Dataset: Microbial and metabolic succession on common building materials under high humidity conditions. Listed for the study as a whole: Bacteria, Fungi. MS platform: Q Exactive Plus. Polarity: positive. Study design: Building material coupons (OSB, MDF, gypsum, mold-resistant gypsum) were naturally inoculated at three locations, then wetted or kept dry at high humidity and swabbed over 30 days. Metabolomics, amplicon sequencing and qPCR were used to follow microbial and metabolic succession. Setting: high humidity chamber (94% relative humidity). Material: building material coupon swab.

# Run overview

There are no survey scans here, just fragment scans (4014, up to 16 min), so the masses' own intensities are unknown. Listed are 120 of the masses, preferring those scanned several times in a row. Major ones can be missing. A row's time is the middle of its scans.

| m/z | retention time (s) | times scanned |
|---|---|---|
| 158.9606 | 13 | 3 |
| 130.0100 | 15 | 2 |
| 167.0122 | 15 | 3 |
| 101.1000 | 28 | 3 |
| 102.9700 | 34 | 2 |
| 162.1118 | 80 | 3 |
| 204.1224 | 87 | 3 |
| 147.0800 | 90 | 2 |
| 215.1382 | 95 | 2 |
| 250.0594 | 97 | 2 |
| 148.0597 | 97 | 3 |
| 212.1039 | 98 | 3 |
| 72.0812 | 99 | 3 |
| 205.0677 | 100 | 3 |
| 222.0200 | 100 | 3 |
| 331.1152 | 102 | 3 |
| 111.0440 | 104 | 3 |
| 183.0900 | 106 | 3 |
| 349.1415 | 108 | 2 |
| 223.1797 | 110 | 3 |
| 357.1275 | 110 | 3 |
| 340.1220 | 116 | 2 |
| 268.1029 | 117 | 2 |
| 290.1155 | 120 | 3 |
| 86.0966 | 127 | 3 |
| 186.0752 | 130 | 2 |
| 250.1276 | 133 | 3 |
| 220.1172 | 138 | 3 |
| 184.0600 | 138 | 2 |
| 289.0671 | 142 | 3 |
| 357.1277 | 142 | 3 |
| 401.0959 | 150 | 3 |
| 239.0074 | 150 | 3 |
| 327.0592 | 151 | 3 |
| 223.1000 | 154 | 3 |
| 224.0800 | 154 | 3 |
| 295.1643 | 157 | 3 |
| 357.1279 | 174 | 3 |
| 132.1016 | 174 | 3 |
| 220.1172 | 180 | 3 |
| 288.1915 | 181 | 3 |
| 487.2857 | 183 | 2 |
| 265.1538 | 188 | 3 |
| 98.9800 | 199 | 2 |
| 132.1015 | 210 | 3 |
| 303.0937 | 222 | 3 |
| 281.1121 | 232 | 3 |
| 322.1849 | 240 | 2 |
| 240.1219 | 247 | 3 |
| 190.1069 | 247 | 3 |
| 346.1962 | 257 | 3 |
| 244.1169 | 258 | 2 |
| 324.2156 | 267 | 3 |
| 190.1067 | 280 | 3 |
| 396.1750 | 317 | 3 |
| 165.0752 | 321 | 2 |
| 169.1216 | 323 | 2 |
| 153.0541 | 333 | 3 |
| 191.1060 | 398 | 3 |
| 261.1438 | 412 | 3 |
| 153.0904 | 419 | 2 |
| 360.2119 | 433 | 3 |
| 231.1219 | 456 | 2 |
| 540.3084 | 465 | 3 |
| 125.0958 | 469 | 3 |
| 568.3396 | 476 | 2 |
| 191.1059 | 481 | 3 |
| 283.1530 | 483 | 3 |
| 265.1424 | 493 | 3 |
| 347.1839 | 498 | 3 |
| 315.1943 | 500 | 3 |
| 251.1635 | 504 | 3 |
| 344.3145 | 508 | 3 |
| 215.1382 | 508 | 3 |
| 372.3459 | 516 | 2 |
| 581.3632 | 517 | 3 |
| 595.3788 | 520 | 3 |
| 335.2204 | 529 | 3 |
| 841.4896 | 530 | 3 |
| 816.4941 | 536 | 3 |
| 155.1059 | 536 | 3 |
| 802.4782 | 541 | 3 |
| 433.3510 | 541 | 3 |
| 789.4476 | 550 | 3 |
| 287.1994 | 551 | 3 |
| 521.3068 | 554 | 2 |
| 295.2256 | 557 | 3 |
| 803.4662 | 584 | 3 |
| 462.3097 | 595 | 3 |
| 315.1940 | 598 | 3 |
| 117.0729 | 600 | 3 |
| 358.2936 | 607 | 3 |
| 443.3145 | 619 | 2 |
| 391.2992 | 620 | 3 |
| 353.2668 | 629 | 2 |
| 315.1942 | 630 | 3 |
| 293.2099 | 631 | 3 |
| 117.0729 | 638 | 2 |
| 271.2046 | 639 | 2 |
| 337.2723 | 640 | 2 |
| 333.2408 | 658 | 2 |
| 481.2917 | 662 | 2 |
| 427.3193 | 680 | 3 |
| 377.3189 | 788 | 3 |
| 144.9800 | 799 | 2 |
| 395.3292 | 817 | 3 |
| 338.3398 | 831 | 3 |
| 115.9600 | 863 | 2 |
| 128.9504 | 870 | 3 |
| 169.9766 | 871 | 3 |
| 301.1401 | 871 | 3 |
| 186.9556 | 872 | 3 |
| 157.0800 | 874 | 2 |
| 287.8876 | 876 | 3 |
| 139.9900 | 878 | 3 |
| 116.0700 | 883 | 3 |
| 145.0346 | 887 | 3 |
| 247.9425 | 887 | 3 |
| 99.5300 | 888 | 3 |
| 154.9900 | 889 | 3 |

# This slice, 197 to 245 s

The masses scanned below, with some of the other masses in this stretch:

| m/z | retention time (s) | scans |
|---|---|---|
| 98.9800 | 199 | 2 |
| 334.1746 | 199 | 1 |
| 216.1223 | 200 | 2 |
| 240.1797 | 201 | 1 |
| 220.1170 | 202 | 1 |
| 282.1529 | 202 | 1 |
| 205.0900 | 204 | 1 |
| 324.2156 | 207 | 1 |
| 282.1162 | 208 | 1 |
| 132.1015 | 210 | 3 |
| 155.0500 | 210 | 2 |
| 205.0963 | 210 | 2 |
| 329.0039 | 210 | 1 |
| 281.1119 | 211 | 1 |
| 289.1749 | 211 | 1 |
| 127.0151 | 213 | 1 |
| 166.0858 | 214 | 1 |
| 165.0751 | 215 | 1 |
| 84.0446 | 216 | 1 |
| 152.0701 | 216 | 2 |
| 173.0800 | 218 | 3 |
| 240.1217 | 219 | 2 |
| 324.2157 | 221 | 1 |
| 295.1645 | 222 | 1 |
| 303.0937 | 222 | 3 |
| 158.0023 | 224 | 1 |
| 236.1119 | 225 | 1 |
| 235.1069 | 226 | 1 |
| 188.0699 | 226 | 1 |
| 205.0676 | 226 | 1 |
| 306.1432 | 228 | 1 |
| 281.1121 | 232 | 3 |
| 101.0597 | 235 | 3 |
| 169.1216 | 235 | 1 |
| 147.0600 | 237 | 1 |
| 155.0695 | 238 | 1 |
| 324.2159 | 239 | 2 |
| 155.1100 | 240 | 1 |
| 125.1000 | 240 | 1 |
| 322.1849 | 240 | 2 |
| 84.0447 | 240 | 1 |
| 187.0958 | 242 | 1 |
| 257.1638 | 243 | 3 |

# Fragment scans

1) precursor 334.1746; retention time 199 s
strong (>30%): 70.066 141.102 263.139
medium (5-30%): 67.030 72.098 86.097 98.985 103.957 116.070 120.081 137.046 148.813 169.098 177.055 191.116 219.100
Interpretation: Tentatively Ala-Phe-Pro, CC(N)C(=O)NC(Cc1ccccc1)C(=O)N1CCCC1C(=O)O or a related isomer (C17H23N3O4, [M+H]+).
Chance of each structure for C17H23N3O4 [M+H]+:
- Ala-Phe-Pro, CC(N)C(=O)NC(Cc1ccccc1)C(=O)N1CCCC1C(=O)O (0.25)
- Ala-Pro-Phe, CC(N)C(=O)N1CCCC1C(=O)NC(Cc1ccccc1)C(=O)O (0.22)
- not listed (0.53)
Assigned peaks:
- m/z 70.066 C4H8N+
- m/z 86.097 C5H12N+
- m/z 116.070 C5H10NO2+
- m/z 120.081 C8H10N+
- m/z 141.102 C7H13N2O+ (C10H11NO3 lost)
- m/z 177.055 C10H9O3+ (C7H15N3O lost)
- m/z 263.139 C14H19N2O3+ (C3H5NO lost)

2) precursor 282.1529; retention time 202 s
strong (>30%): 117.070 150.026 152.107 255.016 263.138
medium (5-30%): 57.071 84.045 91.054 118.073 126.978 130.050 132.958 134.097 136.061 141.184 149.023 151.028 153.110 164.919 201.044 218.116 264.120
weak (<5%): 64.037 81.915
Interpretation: Low-mass fragments fit 152.107 C9H14NO+, 134.097 C9H12N+, 117.070 C9H9+, 91.054 C7H7+, 84.045 C4H6NO+. Commonly read as 91.054 (benzyl or tropylium), though other structures fit. No confident formula. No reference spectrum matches.

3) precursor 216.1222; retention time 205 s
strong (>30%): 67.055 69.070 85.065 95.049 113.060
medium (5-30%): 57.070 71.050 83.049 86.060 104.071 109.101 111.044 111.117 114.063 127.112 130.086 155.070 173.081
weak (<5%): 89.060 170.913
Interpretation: Composition C10H18NO4+; not identified further.
Assigned peaks:
- m/z 57.070 C4H9+ (C6H9NO4 lost)
- m/z 67.055 C5H7+ (C5H11NO4 lost)
- m/z 69.070 C5H9+ (C5H9NO4 lost)
- m/z 71.050 C4H7O+ (C6H11NO3 lost)
- m/z 83.049 C5H7O+ (C5H11NO3 lost)
- m/z 85.065 C5H9O+ (C5H9NO3 lost)
- m/z 89.060 C4H9O2+ (C6H9NO2 lost)
- m/z 95.049 C6H7O+ (C4H11NO3 lost)
- m/z 109.101 C8H13+ (C2H5NO4 lost)
- m/z 111.044 C6H7O2+ (C4H11NO2 lost)
- m/z 111.117 C8H15+ (C2H3NO4 lost)
- m/z 113.060 C6H9O2+ (C4H9NO2 lost)
- m/z 127.112 C8H15O+ (C2H3NO3 lost)
- m/z 155.070 C8H11O3+ (C2H7NO lost)
- m/z 173.081 C8H13O4+ (C2H5N lost)

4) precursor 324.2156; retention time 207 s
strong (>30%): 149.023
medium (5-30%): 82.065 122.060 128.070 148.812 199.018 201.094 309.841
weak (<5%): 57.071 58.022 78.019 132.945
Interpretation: Composition C18H30NO4+; not identified further.
Assigned peaks:
- m/z 57.071 C4H9+
- m/z 78.019 CH4NO3+
- m/z 82.065 C5H8N+
- m/z 122.060 C7H8NO+
- m/z 128.070 C6H10NO2+ (C12H20O2 lost)
- m/z 149.023 C8H5O3+

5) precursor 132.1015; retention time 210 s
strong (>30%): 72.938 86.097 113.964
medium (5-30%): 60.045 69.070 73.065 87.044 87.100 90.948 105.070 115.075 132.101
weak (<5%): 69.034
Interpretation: Ion C6H14NO2+, likely [M+H]+ of C6H13NO2; structure open.

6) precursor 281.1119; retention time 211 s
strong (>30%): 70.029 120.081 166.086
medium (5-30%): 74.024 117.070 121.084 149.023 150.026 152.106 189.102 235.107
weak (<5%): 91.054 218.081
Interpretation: Tentatively beta-aspartyl-phenylalanine, NC(CC(=O)NC(Cc1ccccc1)C(=O)O)C(=O)O (C13H16N2O5, [M+H]+).
Chance of each structure for C13H16N2O5 [M+H]+:
- beta-aspartyl-phenylalanine, NC(CC(=O)NC(Cc1ccccc1)C(=O)O)C(=O)O (0.60)
- Asp-Phe, NC(CC(=O)O)C(=O)NC(Cc1ccccc1)C(=O)O (0.05)
- not listed (0.35)
Assigned peaks:
- m/z 70.029 C3H4NO+
- m/z 74.024 C2H4NO2+
- m/z 91.054 C7H7+ (C6H10N2O5 lost)
- m/z 117.070 C9H9+ (C4H8N2O5 lost)
- m/z 120.081 C8H10N+ (C5H7NO5 lost)
- m/z 149.023 C8H5O3+ (C5H12N2O2 lost)
- m/z 152.106 C9H14NO+ (C4H3NO4 lost)
- m/z 166.086 C9H12NO2+ (C4H5NO3 lost)
- m/z 189.102 C11H13N2O+ (C2H4O4 lost)
- m/z 218.081 C12H12NO3+ (CH5NO2 lost)
- m/z 235.107 C12H15N2O3+ (CH2O2 lost)

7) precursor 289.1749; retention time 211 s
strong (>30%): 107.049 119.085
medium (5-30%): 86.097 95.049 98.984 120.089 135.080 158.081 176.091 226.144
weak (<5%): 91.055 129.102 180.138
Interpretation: Tentative composition C13H25N2O5+. This spectrum alone may not be enough to confirm it.
Assigned peaks:
- m/z 86.097 C5H12N+
- m/z 91.055 C7H7+
- m/z 95.049 C6H7O+ (C7H18N2O4 lost)
- m/z 107.049 C7H7O+
- m/z 119.085 C9H11+
- m/z 129.102 C6H13N2O+ (C7H12O4 lost)
- m/z 135.080 C9H11O+
- m/z 158.081 C7H12NO3+ (C6H13NO2 lost)
- m/z 176.091 C7H14NO4+ (C6H11NO lost)
- m/z 180.138 C11H18NO+ (C2H7NO4 lost)
- m/z 226.144 C12H20NO3+ (CH5NO2 lost)

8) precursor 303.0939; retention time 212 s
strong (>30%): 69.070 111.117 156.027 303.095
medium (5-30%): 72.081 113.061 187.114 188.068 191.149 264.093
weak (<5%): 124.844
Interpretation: Composition C13H16N2NaO5+; not identified further.
Assigned peaks:
- m/z 69.070 C5H9+
- m/z 72.081 C4H10N+
- m/z 156.027 C4H7NNaO4+ (C9H9NO lost)
- m/z 188.068 C9H11NNaO2+ (C4H5NO3 lost)
- m/z 303.095 C13H16N2NaO5+ precursor

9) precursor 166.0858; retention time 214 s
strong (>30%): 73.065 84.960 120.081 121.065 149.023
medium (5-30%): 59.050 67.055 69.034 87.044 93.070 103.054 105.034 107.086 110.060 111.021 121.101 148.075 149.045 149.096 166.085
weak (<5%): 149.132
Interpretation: Composition C9H12NO2+; not identified further.
Assigned peaks:
- m/z 59.050 C3H7O+ (C6H5NO lost)
- m/z 67.055 C5H7+ (C4H5NO2 lost)
- m/z 69.034 C4H5O+ (C5H7NO lost)
- m/z 73.065 C4H9O+ (C5H3NO lost)
- m/z 87.044 C4H7O2+ (C5H5N lost)
- m/z 93.070 C7H9+ (C2H3NO2 lost)
- m/z 103.054 C8H7+ (CH5NO2 lost)
- m/z 105.034 C7H5O+ (C2H7NO lost)
- m/z 107.086 C8H11+ (CHNO2 lost)
- m/z 110.060 C6H8NO+ (C3H4O lost)
- m/z 120.081 C8H10N+ (CH2O2 lost)
- m/z 121.065 C8H9O+ (CH3NO lost)
- m/z 148.075 C9H10NO+ (H2O lost)
- m/z 166.085 C9H12NO2+ precursor

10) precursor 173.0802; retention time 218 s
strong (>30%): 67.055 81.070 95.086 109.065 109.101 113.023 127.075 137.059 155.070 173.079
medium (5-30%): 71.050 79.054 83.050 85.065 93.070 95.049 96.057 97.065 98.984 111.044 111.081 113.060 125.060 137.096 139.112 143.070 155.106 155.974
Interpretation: Composition C8H13O4+; not identified further.
Assigned peaks:
- m/z 67.055 C5H7+ (C3H6O4 lost)
- m/z 71.050 C4H7O+ (C4H6O3 lost)
- m/z 79.054 C6H7+ (C2H6O4 lost)
- m/z 81.070 C6H9+ (C2H4O4 lost)
- m/z 83.050 C5H7O+ (C3H6O3 lost)
- m/z 85.065 C5H9O+ (C3H4O3 lost)
- m/z 93.070 C7H9+ (CH4O4 lost)
- m/z 95.049 C6H7O+ (C2H6O3 lost)
- m/z 95.086 C7H11+ (CH2O4 lost)
- m/z 97.065 C6H9O+ (C2H4O3 lost)
- m/z 109.065 C7H9O+ (CH2O2 + H2O lost)
- m/z 111.044 C6H7O2+ (C2H6O2 lost)
- m/z 111.081 C7H11O+ (CH2O3 lost)
- m/z 113.023 C5H5O3+ (C3H8O lost)
- m/z 113.060 C6H9O2+ (C2H4O2 lost)
- m/z 125.060 C7H9O2+ (CH4O2 lost)
- m/z 127.075 C7H11O2+ (CH2O2 lost)
- m/z 137.059 C8H9O2+ (2 H2O lost)
- m/z 143.070 C7H11O3+ (CH2O lost)
- m/z 155.070 C8H11O3+ (H2O lost)
- m/z 173.079 C8H13O4+ precursor

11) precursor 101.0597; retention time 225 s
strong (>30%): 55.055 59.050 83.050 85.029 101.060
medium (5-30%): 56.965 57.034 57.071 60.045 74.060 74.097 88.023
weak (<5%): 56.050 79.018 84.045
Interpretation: Ion C5H9O2+, likely [M+H]+ of C5H8O2; structure open.
Chance of each structure for C5H8O2 [M+H]+:
- Acetylacetone, CC(=O)CC(C)=O (0.19)
- 4-Oxopentanal, CC(=O)CCC=O (0.10)
- Glutaraldehyde, O=CCCCC=O (0.09)
- not listed (0.62)
Assigned peaks:
- m/z 55.055 C4H7+ (CH2O2 lost)
- m/z 57.034 C3H5O+ (C2H4O lost)
- m/z 57.071 C4H9+ (CO2 lost)
- m/z 59.050 C3H7O+ (C2H2O lost)
- m/z 83.050 C5H7O+ (H2O lost)
- m/z 85.029 C4H5O2+ (CH4 lost)
- m/z 101.060 C5H9O2+ precursor

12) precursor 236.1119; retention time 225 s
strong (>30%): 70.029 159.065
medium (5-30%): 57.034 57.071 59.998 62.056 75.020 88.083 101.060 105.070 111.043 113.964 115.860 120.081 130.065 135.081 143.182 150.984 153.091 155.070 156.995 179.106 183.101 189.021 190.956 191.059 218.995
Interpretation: Composition C9H18NO6+; not identified further.
Assigned peaks:
- m/z 57.034 C3H5O+ (C6H13NO5 lost)
- m/z 57.071 C4H9+ (C5H9NO6 lost)
- m/z 70.029 C3H4NO+ (C6H14O5 lost)
- m/z 101.060 C5H9O2+ (C4H9NO4 lost)
- m/z 105.070 C8H9+
- m/z 111.043 C6H7O2+
- m/z 120.081 C8H10N+
- m/z 155.070 C8H11O3+
- m/z 159.065 C7H11O4+ (C2H7NO2 lost)

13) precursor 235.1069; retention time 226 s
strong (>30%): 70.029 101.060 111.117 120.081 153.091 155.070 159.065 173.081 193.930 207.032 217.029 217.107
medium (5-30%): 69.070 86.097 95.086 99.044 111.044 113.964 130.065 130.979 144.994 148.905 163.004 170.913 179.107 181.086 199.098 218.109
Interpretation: Ion C12H15N2O3+, likely [M+H]+ of C12H14N2O3; structure open.

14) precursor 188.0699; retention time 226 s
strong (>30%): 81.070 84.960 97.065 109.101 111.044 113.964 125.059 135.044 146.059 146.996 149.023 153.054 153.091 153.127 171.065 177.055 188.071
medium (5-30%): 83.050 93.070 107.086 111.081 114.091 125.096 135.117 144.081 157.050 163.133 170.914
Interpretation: Tentative composition C11H10NO2+. Some main peaks are unassigned, so the spectrum may be mixed.

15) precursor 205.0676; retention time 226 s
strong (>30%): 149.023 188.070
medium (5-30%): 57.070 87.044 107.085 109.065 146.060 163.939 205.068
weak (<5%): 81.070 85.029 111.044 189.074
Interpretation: Tentative composition C6H14NaO6+. Some main peaks are unassigned, so the spectrum may be mixed.

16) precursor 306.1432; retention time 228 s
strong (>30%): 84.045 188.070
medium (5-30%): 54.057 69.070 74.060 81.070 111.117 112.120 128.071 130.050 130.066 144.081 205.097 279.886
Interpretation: Tentative composition C15H20N3O4+.
Chance of each structure for C15H19N3O4 [M+H]+:
- Thr-Trp, CC(O)C(N)C(=O)NC(Cc1c[nH]c2ccccc12)C(=O)O (0.34)
- not listed (0.66)
Assigned peaks:
- m/z 69.070 C5H9+
- m/z 74.060 C3H8NO+
- m/z 81.070 C6H9+
- m/z 84.045 C4H6NO+
- m/z 111.117 C8H15+ (C7H5N3O4 lost)
- m/z 128.071 C6H10NO2+ (C9H10N2O2 lost)
- m/z 130.050 C5H8NO3+ (C10H12N2O lost)
- m/z 130.066 C9H8N+ (C6H12N2O4 lost)
- m/z 144.081 C10H10N+ (C5H10N2O4 lost)
- m/z 188.070 C11H10NO2+ (C4H10N2O2 lost)
- m/z 205.097 C11H13N2O2+ (C4H7NO2 lost)

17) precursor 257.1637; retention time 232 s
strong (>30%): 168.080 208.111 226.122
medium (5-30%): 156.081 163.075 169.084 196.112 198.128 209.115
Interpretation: Level 2: Chanoclavine-I | C16H20N2O | [M+H]+ | CNC1Cc2c[nH]c3cccc(c23)C1C=C(C)CO. (Ergoline and derivatives).
Assigned peaks:
- m/z 156.081 C11H10N+ (C5H11NO lost)
- m/z 168.080 C12H10N+ (C4H11NO lost)
- m/z 196.112 C14H14N+ (C2H7NO lost)
- m/z 198.128 C14H16N+ (C2H5NO lost)
- m/z 208.111 C15H14N+
- m/z 226.122 C15H16NO+ (CH5N lost)

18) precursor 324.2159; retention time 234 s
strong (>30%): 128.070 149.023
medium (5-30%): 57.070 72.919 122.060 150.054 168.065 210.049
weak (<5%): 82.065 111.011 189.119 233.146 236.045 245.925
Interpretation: Composition C18H30NO4+; not identified further. Likely class: Benzene and substituted derivatives.
Assigned peaks:
- m/z 57.070 C4H9+
- m/z 82.065 C5H8N+
- m/z 122.060 C7H8NO+
- m/z 128.070 C6H10NO2+ (C12H20O2 lost)
- m/z 149.023 C8H5O3+
- m/z 150.054 C8H8NO2+ (C10H22O2 lost)
- m/z 168.065 C8H10NO3+ (C10H20O lost)

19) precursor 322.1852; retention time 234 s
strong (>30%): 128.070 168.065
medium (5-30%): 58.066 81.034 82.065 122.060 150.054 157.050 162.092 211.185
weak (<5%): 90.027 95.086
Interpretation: Low-mass fragments fit 128.070 C6H10NO2+, 122.060 C7H8NO+, 82.065 C5H8N+, 81.034 C5H5O+, 58.066 C3H8N+. No confident formula. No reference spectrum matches.

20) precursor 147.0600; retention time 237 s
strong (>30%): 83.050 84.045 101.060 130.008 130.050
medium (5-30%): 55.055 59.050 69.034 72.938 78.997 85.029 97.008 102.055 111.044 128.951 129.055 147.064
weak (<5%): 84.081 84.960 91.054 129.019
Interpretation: Precursor loses C5H8 to 78.997. Low-mass fragments fit 84.045 C4H6NO+, 83.050 C5H7O+, 69.034 C4H5O+, 59.050 C3H7O+, 55.055 C4H7+. Commonly read as 84.045 (glutamate or glutamine fragment), though other structures fit. No confident formula. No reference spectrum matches.

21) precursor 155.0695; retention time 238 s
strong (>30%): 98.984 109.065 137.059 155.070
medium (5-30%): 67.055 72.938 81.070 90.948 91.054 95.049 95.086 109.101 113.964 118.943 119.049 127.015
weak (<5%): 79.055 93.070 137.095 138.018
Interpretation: Composition C8H11O3+; not identified further.

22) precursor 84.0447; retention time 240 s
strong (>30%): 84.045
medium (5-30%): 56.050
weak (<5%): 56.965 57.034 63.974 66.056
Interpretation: Precursor loses HCN to 57.034, CO to 56.050. Low-mass fragments fit 57.034 C3H5O+. No confident formula. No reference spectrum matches.

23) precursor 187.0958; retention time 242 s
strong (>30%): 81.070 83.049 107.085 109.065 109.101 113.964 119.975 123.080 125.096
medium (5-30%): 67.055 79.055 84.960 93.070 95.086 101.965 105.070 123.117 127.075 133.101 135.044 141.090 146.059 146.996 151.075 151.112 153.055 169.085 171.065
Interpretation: Composition C9H15O4+; not identified further.
Assigned peaks:
- m/z 67.055 C5H7+ (C4H8O4 lost)
- m/z 79.055 C6H7+ (C3H8O4 lost)
- m/z 81.070 C6H9+ (C3H6O4 lost)
- m/z 83.049 C5H7O+ (C4H8O3 lost)
- m/z 93.070 C7H9+ (C2H6O4 lost)
- m/z 95.086 C7H11+ (C2H4O4 lost)
- m/z 105.070 C8H9+
- m/z 107.085 C8H11+ (CH4O4 lost)
- m/z 109.065 C7H9O+ (C2H6O3 lost)
- m/z 109.101 C8H13+ (CH2O4 lost)
- m/z 123.080 C8H11O+ (CH2O2 + H2O lost)
- m/z 125.096 C8H13O+ (CH2O3 lost)
- m/z 127.075 C7H11O2+ (C2H4O2 lost)
- m/z 135.044 C8H7O2+
- m/z 141.090 C8H13O2+ (CH2O2 lost)
- m/z 151.075 C9H11O2+ (2 H2O lost)
- m/z 153.055 C8H9O3+
- m/z 169.085 C9H13O3+ (H2O lost)
- m/z 171.065 C8H11O4+ (CH4 lost)

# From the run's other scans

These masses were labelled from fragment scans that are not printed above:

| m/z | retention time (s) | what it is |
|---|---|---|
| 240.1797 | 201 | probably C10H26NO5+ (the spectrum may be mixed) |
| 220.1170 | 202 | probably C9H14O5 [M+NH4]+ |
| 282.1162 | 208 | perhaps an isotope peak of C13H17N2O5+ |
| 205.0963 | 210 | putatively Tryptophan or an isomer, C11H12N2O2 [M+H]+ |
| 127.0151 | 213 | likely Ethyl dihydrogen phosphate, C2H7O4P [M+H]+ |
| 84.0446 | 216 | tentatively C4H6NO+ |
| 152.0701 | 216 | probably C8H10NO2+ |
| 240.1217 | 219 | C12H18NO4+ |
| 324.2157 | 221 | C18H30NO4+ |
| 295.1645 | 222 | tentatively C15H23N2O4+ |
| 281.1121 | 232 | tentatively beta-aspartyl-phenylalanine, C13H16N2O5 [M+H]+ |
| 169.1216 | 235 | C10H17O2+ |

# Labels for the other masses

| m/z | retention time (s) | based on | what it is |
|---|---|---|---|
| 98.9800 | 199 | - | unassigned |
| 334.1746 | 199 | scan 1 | tentatively Ala-Phe-Pro or an isomer, C17H23N3O4 [M+H]+ |
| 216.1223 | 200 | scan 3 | C10H18NO4+ |
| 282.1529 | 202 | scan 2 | unassigned |
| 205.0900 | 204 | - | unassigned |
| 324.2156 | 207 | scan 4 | C18H30NO4+ |
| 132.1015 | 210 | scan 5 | probably C6H13NO2 [M+H]+ |
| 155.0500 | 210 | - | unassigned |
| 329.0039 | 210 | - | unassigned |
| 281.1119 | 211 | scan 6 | tentatively beta-aspartyl-phenylalanine, C13H16N2O5 [M+H]+ |
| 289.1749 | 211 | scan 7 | tentatively C13H25N2O5+ |
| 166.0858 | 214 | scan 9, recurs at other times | C9H12NO2+ (perhaps background, or a peak's tail) |
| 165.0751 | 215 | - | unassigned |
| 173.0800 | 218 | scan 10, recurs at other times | C8H13O4+ (perhaps background, or a peak's tail) |
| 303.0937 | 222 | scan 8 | C13H16N2NaO5+ |
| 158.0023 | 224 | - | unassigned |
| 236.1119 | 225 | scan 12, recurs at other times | C9H18NO6+ (perhaps background, or a peak's tail) |
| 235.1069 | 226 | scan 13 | probably C12H14N2O3 [M+H]+ |
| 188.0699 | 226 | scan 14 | tentatively C11H10NO2+ (the spectrum may be mixed) |
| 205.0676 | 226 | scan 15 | tentatively C6H14NaO6+ (the spectrum may be mixed) |
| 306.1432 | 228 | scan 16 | tentatively C15H20N3O4+ |
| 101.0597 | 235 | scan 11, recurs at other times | probably C5H8O2 [M+H]+ (perhaps background, or a peak's tail) |
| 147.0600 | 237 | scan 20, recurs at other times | unassigned (perhaps background, or a peak's tail) |
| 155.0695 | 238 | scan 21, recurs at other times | probably C8H11O3+ (perhaps background, or a peak's tail) |
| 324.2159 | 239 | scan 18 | C18H30NO4+ |
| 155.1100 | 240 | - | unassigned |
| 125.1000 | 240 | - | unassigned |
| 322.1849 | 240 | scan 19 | unassigned |
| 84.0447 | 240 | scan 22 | unassigned |
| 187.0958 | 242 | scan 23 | C9H15O4+ |
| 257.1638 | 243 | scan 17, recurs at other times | putatively Chanoclavine-I, C16H20N2O [M+H]+ (perhaps background, or a peak's tail) |